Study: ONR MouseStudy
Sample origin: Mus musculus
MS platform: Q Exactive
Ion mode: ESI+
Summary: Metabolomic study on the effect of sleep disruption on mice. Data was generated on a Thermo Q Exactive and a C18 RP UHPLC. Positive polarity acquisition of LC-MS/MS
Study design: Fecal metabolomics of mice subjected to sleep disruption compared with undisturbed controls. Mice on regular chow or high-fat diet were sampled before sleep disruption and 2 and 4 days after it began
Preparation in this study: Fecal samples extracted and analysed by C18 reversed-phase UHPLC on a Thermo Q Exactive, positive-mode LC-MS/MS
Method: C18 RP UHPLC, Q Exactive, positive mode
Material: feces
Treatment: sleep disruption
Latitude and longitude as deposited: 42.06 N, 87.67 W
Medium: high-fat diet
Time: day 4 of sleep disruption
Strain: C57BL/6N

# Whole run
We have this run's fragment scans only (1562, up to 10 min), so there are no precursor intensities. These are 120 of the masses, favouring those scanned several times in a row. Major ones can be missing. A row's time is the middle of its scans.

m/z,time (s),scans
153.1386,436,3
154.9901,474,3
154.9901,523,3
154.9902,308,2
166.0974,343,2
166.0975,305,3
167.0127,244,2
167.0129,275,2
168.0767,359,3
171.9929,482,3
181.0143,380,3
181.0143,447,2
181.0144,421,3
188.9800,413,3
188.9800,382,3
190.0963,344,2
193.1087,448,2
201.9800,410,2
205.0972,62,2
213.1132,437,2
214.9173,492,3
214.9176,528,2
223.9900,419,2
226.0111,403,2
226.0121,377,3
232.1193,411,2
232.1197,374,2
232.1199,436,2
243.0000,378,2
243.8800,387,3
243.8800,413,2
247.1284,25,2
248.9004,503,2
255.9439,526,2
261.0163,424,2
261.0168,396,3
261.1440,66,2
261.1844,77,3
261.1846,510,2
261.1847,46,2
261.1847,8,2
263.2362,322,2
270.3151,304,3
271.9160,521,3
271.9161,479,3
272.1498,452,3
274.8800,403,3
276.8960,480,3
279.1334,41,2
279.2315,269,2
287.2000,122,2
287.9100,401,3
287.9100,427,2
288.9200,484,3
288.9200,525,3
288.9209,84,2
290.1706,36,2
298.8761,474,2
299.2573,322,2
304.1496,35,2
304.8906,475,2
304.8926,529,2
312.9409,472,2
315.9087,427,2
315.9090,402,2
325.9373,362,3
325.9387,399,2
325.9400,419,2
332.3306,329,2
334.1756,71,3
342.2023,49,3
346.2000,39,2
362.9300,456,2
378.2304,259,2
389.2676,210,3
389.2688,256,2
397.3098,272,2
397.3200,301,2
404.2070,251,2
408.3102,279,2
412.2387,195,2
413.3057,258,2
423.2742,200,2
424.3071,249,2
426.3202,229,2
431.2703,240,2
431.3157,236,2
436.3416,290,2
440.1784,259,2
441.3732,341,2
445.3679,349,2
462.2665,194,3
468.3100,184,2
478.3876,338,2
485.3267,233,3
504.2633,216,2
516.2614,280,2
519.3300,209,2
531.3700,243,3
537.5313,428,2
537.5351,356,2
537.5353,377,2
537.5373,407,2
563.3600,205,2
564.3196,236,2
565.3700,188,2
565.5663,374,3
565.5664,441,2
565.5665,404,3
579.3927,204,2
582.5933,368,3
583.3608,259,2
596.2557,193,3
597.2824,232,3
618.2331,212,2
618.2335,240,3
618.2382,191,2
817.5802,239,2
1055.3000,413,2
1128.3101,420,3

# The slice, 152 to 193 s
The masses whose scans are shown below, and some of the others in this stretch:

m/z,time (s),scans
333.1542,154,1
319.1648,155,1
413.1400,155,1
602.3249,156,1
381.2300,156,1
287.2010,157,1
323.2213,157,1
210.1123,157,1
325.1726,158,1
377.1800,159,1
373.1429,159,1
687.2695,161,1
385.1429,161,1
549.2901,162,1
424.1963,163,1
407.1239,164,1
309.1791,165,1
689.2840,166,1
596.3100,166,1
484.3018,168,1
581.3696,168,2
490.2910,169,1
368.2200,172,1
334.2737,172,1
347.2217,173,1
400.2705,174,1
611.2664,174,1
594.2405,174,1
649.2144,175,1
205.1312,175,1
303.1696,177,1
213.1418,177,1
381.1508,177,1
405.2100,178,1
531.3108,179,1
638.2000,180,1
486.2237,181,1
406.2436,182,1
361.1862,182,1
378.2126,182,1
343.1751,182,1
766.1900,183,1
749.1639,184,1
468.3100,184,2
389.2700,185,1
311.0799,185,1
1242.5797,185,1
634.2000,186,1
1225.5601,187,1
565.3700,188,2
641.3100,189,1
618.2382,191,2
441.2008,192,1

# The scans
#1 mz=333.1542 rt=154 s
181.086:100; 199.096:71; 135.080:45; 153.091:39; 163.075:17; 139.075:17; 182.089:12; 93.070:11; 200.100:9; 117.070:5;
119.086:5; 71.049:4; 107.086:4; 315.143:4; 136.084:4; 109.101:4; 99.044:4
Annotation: Likely formula C15H24O8 ([M+H]+, ion C15H25O8+). Confidence 0.96.
Fragment ions:
71.049 C4H7O+
93.070 C7H9+
107.086 C8H11+
109.101 C8H13+
117.070 C9H9+
119.086 C9H11+
135.080 C9H11O+
139.075 C8H11O2+
153.091 C9H13O2+
163.075 C10H11O2+
181.086 C10H13O3+
199.096 C10H15O4+
315.143 C15H23O7+ (H2O lost)

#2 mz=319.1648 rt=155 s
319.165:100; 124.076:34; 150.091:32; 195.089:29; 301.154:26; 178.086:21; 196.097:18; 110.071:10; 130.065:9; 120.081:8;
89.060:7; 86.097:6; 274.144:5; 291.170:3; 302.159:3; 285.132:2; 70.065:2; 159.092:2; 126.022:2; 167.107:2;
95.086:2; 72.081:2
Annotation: Ion formula C17H23N2O4+; adduct and structure open. Confidence 0.98.
Fragment ions:
70.065 C4H8N+
72.081 C4H10N+
86.097 C5H12N+
95.086 C7H11+
120.081 C8H10N+
124.076 C7H10NO+
130.065 C9H8N+
150.091 C9H12NO+
159.092 C10H11N2+
167.107 C10H15O2+
178.086 C10H12NO2+
195.089 C10H13NO3+•
196.097 C10H14NO3+
274.144 C16H20NO3+ (CH3NO lost)
291.170 C16H23N2O3+ (CO lost)
301.154 C17H21N2O3+ (H2O lost)
319.165 C17H23N2O4+ precursor

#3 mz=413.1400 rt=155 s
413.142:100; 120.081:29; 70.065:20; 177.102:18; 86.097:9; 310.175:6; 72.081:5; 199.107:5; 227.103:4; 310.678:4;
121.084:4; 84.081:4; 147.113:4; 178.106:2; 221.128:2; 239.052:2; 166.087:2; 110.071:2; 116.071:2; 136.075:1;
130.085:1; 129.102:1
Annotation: Small ions: 147.113 C6H15N2O2+, 120.081 C8H10N+, 116.071 C5H10NO2+, 110.071 C5H8N3+, 86.097 C5H12N+, 84.081 C5H10N+, 72.081 C4H10N+, 70.065 C4H8N+. Possible markers: 120.081 (phenylalanine immonium), 86.097 (leucine or isoleucine immonium), 70.065 (proline immonium).

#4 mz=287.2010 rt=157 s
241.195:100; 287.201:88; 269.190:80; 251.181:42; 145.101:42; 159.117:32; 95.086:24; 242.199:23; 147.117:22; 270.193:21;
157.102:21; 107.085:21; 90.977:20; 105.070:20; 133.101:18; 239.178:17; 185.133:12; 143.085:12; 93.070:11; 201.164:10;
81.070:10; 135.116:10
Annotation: Ion formula C19H27O2+; adduct and structure open. Confidence 1.00.
Fragment ions:
81.070 C6H9+
93.070 C7H9+
95.086 C7H11+
105.070 C8H9+
107.085 C8H11+
133.101 C10H13+
135.116 C10H15+
143.085 C11H11+
145.101 C11H13+
147.117 C11H15+
157.102 C12H13+
159.117 C12H15+
185.133 C14H17+
201.164 C15H21+ (C4H6O2 lost)
241.195 C18H25+ (CH2O2 lost)
251.181 C19H23+ (2 H2O lost)
269.190 C19H25O+ (H2O lost)
287.201 C19H27O2+ precursor

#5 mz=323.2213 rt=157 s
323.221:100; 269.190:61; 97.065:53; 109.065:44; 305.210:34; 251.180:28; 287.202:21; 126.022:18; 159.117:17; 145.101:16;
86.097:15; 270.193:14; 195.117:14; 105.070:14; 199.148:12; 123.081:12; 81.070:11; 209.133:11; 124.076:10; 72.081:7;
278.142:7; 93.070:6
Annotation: The ion is best explained as C19H31O4+.
Fragment ions:
81.070 C6H9+
93.070 C7H9+
97.065 C6H9O+
105.070 C8H9+
109.065 C7H9O+
123.081 C8H11O+
145.101 C11H13+
159.117 C12H15+
209.133 C16H17+
251.180 C19H23+
269.190 C19H25O+ (3 H2O lost)
287.202 C19H27O2+ (2 H2O lost)
305.210 C19H29O3+ (H2O lost)
323.221 C19H31O4+ precursor

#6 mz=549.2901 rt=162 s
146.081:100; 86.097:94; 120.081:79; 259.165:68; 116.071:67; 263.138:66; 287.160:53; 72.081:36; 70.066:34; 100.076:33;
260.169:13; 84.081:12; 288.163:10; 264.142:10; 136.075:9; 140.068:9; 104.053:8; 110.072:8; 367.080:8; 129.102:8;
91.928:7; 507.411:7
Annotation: Likely formula C27H40N4O8 ([M+H]+, ion C27H41N4O8+). Confidence 0.72.
Fragment ions:
70.066 C4H8N+
72.081 C4H10N+
84.081 C5H10N+
86.097 C5H12N+
100.076 C5H10NO+
110.072 C5H8N3+
116.071 C5H10NO2+
120.081 C8H10N+
129.102 C6H13N2O+
136.075 C8H10NO+
146.081 C6H12NO3+
259.165 C12H23N2O4+
263.138 C14H19N2O3+
287.160 C13H23N2O5+

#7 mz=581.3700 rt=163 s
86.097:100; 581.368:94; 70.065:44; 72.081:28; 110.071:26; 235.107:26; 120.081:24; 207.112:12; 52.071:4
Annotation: Small ions: 120.081 C8H10N+, 86.097 C5H12N+, 72.081 C4H10N+, 70.065 C4H8N+. Possible markers: 120.081 (phenylalanine immonium), 86.097 (leucine or isoleucine immonium), 70.065 (proline immonium).

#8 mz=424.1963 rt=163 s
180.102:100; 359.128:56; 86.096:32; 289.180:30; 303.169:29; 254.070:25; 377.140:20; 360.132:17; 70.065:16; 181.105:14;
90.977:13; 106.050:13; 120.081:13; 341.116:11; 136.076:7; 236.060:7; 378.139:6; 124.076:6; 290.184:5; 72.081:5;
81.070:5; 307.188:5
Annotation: Small ions: 120.081 C8H10N+, 106.050 C3H8NO3+, 86.096 C5H12N+, 81.070 C6H9+, 72.081 C4H10N+, 70.065 C4H8N+. Possible markers: 86.096 (leucine or isoleucine immonium), 70.065 (proline immonium).

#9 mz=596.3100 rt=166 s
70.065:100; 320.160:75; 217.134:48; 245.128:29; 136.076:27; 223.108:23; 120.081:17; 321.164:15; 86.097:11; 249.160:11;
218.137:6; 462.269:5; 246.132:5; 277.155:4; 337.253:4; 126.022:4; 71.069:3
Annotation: Likely formula C31H41N5O7 ([M+H]+, ion C31H42N5O7+). Confidence 0.93. Likely class: Polypeptides.
Fragment ions:
70.065 C4H8N+
86.097 C5H12N+
120.081 C8H10N+
136.076 C8H10NO+
217.134 C13H17N2O+
223.108 C11H15N2O3+
245.128 C14H17N2O2+
249.160 C14H21N2O2+
320.160 C16H22N3O4+
462.269 C23H36N5O5+
Ranked candidates for C31H41N5O7 [M+H]+:
CCC(C)C(NC(=O)C(N)Cc1ccc(O)cc1)C(=O)N1CCCC1C(=O)NC(Cc1ccccc1)C(=O)NCC(=O)O (in silico) 0.16
CC(C)CC(NC(=O)C(N)Cc1ccc(O)cc1)C(=O)N1CCCC1C(=O)NC(Cc1ccccc1)C(=O)NCC(=O)O (in silico) 0.03
none of these 0.81

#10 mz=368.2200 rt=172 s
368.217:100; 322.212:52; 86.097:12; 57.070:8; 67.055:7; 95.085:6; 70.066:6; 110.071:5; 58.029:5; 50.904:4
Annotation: Likely formula C18H29N3O5 ([M+H]+, ion C18H30N3O5+). Confidence 0.79. Likely class: Carboxylic acids and derivatives.
Fragment ions:
57.070 C4H9+
58.029 C2H4NO+
67.055 C5H7+
70.066 C4H8N+
86.097 C5H12N+
95.085 C7H11+
110.071 C5H8N3+
322.212 C17H28N3O3+ (CH2O2 lost)
368.217 C18H30N3O5+ precursor
Ranked candidates for C18H29N3O5 [M+H]+:
O=C(O)CCCCCCCCCCC(=O)NC(Cc1cnc[nH]1)C(=O)O (in silico) 0.14
CC(C)C(O)CC1CCC(C(C)C(=O)NC(Cc2cnc[nH]2)C(=O)O)O1 (in silico) 0.03
none of these 0.83

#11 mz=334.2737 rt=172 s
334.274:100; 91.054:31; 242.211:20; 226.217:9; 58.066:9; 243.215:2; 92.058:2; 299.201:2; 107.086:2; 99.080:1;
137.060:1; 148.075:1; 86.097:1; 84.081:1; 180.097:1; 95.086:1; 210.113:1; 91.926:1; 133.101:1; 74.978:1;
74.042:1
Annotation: Likely formula C21H36NO2 ([M]+, ion C21H36NO2+). Confidence 0.91.
Fragment ions:
58.066 C3H8N+
86.097 C5H12N+
91.054 C7H7+
99.080 C6H11O+
107.086 C8H11+
137.060 C8H9O2+
148.075 C9H10NO+
226.217 C14H28NO+
242.211 C14H28NO2+ (C7H8 lost)
334.274 C21H36NO2+ precursor
Ranked candidates for C21H36NO2 [M]+:
C[N+](C)(CCCCCCCCCCCC(=O)O)Cc1ccccc1 (in silico) 0.22
none of these 0.78

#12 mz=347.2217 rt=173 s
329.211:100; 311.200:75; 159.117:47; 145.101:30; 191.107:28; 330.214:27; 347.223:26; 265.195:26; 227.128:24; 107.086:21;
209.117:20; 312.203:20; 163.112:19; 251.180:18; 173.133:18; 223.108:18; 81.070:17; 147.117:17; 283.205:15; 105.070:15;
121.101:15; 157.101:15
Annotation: Level 3: related to the [M+H]+ ion of Digitoxigenin, CC12CCC(O)CC1CCC1C2CCC2(C)C(C3=CC(=O)OC3)CCC12O, with -C2H4 (-28.0313 Da). Formula C21H30O4, [M+H]+. The scaffold is a hypothesis.
Fragment ions:
81.070 C6H9+
105.070 C8H9+
107.086 C8H11+
121.101 C9H13+
145.101 C11H13+
147.117 C11H15+
157.101 C12H13+
159.117 C12H15+
173.133 C13H17+
251.180 C19H23+
265.195 C20H25+
311.200 C21H27O2+ (2 H2O lost)
329.211 C21H29O3+ (H2O lost)
347.223 C21H31O4+ precursor

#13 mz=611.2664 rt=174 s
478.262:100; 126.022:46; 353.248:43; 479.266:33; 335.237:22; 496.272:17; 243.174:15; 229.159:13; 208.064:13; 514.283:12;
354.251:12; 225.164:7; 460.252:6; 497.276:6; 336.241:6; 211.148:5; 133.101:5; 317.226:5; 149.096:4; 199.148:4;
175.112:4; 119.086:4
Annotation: Likely formula C26H43NO10S2 ([M+NH4]+, ion C26H47N2O10S2+). Confidence 0.96. Likely class: Steroids and steroid derivatives.
Fragment ions:
126.022 C2H8NO3S+
133.101 C10H13+
149.096 C10H13O+
208.064 C7H14NO4S+
211.148 C16H19+
225.164 C17H21+
229.159 C16H21O+
243.174 C17H23O+
460.252 C22H38NO9+
478.262 C22H40NO10+
514.283 C26H44NO7S+ (H3NO3S lost)
Ranked candidates for C26H43NO10S2 [M+NH4]+:
Taurocholenate sulfate, CC(C=CC(=O)NCCS(=O)(=O)O)C1CCC2C3C(O)CC4CC(OS(=O)(=O)O)CCC4(C)C3CC(O)C12C 0.10
CC(CCC(=O)NCCS(=O)(=O)O)C1CCC2C3C(OS(=O)(=O)O)CC4CC(=O)CCC4(C)C3CC(O)C12C (in silico) 0.07
CC(CCC(=O)NCCS(=O)(=O)O)C1CCC2C3C(O)CC4CC(=O)CCC4(C)C3CC(OS(=O)(=O)O)C12C (in silico) 0.04
none of these 0.79

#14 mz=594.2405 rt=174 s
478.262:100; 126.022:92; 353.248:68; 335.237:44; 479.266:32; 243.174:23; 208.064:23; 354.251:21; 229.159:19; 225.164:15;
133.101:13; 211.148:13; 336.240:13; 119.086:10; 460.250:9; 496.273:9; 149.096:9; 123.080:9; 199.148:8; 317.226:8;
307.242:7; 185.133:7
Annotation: Appears at about the same time as scan 13, and together they fit one molecule, C26H43NO10S2, as [M+NH4]+ there and [M+H]+ here. So this ion is probably C26H44NO10S2+.
Fragment ions:
126.022 C2H8NO3S+
133.101 C10H13+
149.096 C10H13O+
208.064 C7H14NO4S+
211.148 C16H19+
225.164 C17H21+
229.159 C16H21O+
243.174 C17H23O+
335.237 C24H31O+
353.248 C24H33O2+

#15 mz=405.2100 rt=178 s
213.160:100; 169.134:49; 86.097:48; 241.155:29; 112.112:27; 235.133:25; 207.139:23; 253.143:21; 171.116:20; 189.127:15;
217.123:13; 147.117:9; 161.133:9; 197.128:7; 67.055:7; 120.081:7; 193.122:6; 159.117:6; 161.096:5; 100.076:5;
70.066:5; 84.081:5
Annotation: Small ions: 171.116 C13H15+, 169.134 C9H17N2O+, 161.133 C12H17+, 159.117 C12H15+, 147.117 C11H15+, 120.081 C8H10N+, 112.112 C7H14N+, 86.097 C5H12N+, 70.066 C4H8N+, 67.055 C5H7+. Possible markers: 86.097 (leucine or isoleucine immonium).

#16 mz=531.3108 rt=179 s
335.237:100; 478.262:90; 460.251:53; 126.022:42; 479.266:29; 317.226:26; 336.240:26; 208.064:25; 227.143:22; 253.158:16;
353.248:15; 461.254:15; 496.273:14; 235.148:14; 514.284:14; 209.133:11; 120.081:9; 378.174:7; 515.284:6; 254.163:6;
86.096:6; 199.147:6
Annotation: Likely formula C26H43NO7S ([M+NH4]+, ion C26H47N2O7S+). Confidence 0.96. Likely class: Steroids and steroid derivatives.
Fragment ions:
86.096 C5H12N+
120.081 C8H10N+
126.022 C2H8NO3S+
199.147 C15H19+
208.064 C7H14NO4S+
227.143 C16H19O+
460.251 C26H38NO4S+
478.262 C26H40NO5S+ (2 H2O + NH3 lost)
496.273 C26H42NO6S+ (H2O + NH3 lost)
514.284 C26H44NO7S+ (NH3 lost)
Ranked candidates for C26H43NO7S [M+NH4]+:
7-oxo-taurodeoxycholate, CC(CCC(=O)NCCS(=O)(=O)O)C1CCC2C3C(=O)CC4CC(O)CCC4(C)C3CC(O)C12C 0.44
none of these 0.56

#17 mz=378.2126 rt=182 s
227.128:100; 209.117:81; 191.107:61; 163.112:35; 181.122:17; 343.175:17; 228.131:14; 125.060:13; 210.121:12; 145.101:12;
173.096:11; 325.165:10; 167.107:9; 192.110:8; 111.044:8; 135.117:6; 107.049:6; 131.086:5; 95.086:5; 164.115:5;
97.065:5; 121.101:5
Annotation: Likely formula C17H28O8 ([M+NH4]+, ion C17H32NO8+). Confidence 0.97.
Fragment ions:
95.086 C7H11+
97.065 C6H9O+
107.049 C7H7O+
111.044 C6H7O2+
121.101 C9H13+
125.060 C7H9O2+
131.086 C10H11+
135.117 C10H15+
145.101 C11H13+
163.112 C11H15O+
167.107 C10H15O2+
173.096 C12H13O+
181.122 C11H17O2+
191.107 C12H15O2+
227.128 C12H19O4+
325.165 C17H25O6+ (2 H2O + NH3 lost)
343.175 C17H27O7+ (H2O + NH3 lost)

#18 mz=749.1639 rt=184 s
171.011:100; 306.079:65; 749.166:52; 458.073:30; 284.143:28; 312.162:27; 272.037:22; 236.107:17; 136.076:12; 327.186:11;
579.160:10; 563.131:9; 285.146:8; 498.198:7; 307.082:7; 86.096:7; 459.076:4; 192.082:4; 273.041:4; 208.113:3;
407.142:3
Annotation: Acid Blue 9, C37H36N2O9S3, [M+H]+, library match (level 2). SMILES CCN(Cc1cccc(S(=O)(=O)[O-])c1)c1ccc(C(=C2C=CC(=[N+](CC)Cc3cccc(S(=O)(=O)O)c3)C=C2)c2ccccc2S(=O)(=O)O)cc1. Compound class: Benzenoids > Benzene and substituted derivatives.
Fragment ions:
136.076 C8H10NO+
171.011 C7H7O3S+
208.113 C15H14N+
236.107 C16H14NO+
272.037 C14H10NO3S+
284.143 C21H18N+
306.079 C15H16NO4S+
327.186 C23H23N2+
749.166 C37H37N2O9S3+ precursor

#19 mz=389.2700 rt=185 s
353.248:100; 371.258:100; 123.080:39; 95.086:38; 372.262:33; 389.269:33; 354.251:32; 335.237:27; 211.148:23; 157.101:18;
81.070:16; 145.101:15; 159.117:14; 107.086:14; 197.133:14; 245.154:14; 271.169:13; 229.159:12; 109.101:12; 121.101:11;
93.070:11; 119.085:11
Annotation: Ion formula C24H37O4+; adduct and structure open. Confidence 1.00. Likely class: Steroids and steroid derivatives.
Fragment ions:
81.070 C6H9+
93.070 C7H9+
95.086 C7H11+
107.086 C8H11+
109.101 C8H13+
119.085 C9H11+
121.101 C9H13+
123.080 C8H11O+
145.101 C11H13+
157.101 C12H13+
159.117 C12H15+
197.133 C15H17+
211.148 C16H19+
229.159 C16H21O+
245.154 C16H21O2+
271.169 C18H23O2+
335.237 C24H31O+ (3 H2O lost)
353.248 C24H33O2+ (2 H2O lost)
371.258 C24H35O3+ (H2O lost)
389.269 C24H37O4+ precursor

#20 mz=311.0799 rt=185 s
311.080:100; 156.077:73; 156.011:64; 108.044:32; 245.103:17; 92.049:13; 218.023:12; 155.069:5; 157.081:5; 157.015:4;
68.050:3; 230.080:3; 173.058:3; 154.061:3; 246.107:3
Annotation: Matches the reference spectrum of Sulfadimethoxine. Formula C12H14N4O4S, ion [M+H]+, structure COc1cc(NS(=O)(=O)c2ccc(N)cc2)nc(OC)n1. The isomer Sulfadoxine (COc1ncnc(NS(=O)(=O)c2ccc(N)cc2)c1OC) fits about as well. Belongs to Benzenoids / Benzene and substituted derivatives.
Fragment ions:
92.049 C6H6N+
108.044 C6H6NO+
154.061 C6H8N3O2+
156.011 C6H6NO2S+
156.077 C6H10N3O2+
218.023 C6H8N3O4S+ (C6H7N lost)
245.103 C12H13N4O2+ (H2O2S lost)
311.080 C12H15N4O4S+ precursor

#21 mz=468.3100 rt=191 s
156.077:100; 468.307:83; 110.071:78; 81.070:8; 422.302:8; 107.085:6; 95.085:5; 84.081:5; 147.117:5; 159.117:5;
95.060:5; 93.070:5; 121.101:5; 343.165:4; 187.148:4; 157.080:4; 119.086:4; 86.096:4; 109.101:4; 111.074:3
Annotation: Likely formula C24H41N3O6 ([M+H]+, ion C24H42N3O6+). Confidence 0.92.
Fragment ions:
81.070 C6H9+
84.081 C5H10N+
93.070 C7H9+
95.060 C5H7N2+
95.085 C7H11+
107.085 C8H11+
110.071 C5H8N3+
121.101 C9H13+
147.117 C11H15+
156.077 C6H10N3O2+
159.117 C12H15+
187.148 C14H19+
422.302 C23H40N3O4+ (CH2O2 lost)
468.307 C24H42N3O6+ precursor

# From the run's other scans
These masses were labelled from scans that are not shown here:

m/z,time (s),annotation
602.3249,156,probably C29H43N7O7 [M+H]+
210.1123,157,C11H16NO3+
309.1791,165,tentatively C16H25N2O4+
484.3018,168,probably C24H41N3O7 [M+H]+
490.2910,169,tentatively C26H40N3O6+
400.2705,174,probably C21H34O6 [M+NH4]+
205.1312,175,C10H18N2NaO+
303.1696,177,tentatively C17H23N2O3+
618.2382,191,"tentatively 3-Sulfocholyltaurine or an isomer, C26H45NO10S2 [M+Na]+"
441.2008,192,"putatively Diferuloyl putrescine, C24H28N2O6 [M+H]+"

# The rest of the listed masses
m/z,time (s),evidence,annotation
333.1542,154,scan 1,probably C15H24O8 [M+H]+
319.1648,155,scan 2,C17H23N2O4+
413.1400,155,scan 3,unlabelled
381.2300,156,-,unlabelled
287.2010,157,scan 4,C19H27O2+
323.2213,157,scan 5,C19H31O4+
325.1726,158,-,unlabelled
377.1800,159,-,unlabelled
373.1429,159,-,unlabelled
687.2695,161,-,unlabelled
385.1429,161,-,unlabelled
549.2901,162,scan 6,probably C27H40N4O8 [M+H]+
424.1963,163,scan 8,unlabelled
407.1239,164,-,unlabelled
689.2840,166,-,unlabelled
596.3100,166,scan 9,probably C31H41N5O7 [M+H]+
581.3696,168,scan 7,unlabelled
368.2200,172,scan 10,probably C18H29N3O5 [M+H]+
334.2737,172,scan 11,probably C21H36NO2 [M]+
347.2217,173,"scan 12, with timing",probably [M+H-2H2O]+ of the molecule that gives 400.2705 (C21H34O6)
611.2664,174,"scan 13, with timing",probably [M+NH4]+ of the molecule that gives 594.2405 (C26H43NO10S2)
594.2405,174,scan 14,probably C26H43NO10S2 [M+H]+
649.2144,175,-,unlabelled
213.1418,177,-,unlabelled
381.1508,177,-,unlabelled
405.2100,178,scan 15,unlabelled
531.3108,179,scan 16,probably C26H43NO7S [M+NH4]+
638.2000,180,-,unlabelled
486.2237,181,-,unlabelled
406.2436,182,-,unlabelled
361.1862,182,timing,probably [M+H]+ of the molecule that gives 378.2126 (C17H28O8)
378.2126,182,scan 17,probably C17H28O8 [M+NH4]+
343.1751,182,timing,probably [M+H-H2O]+ of the molecule that gives 378.2126 (C17H28O8)
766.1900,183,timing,"probably [M+NH4]+ of the molecule that gives 749.1639 (putatively Acid Blue 9), usually a lab contaminant"
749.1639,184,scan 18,"putatively Acid Blue 9, C37H36N2O9S3 [M+H]+, usually a lab contaminant"
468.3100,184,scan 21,probably C24H41N3O6 [M+H]+
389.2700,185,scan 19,C24H37O4+
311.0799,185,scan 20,"putatively Sulfadimethoxine or an isomer, C12H14N4O4S [M+H]+, often an added standard"
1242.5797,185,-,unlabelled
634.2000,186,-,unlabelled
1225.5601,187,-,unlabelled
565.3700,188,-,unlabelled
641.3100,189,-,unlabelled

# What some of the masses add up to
- At 174 s, 2 masses probably come from one molecule, C21H34O6: 400.2705 [M+NH4]+ and 347.2217 [M+H-2H2O]+.
- At 174 s, 2 masses probably come from one molecule, C26H43NO10S2: 594.2405 [M+H]+ and 611.2664 [M+NH4]+.
- At 182 s, 3 masses probably come from one molecule, C17H28O8: 378.2126 [M+NH4]+, 361.1862 [M+H]+ and 343.1751 [M+H-H2O]+.
- At 184 s, 2 masses probably come from one molecule, putatively Acid Blue 9 (C37H36N2O9S3), usually a lab contaminant: 749.1639 [M+H]+ and 766.1900 [M+NH4]+.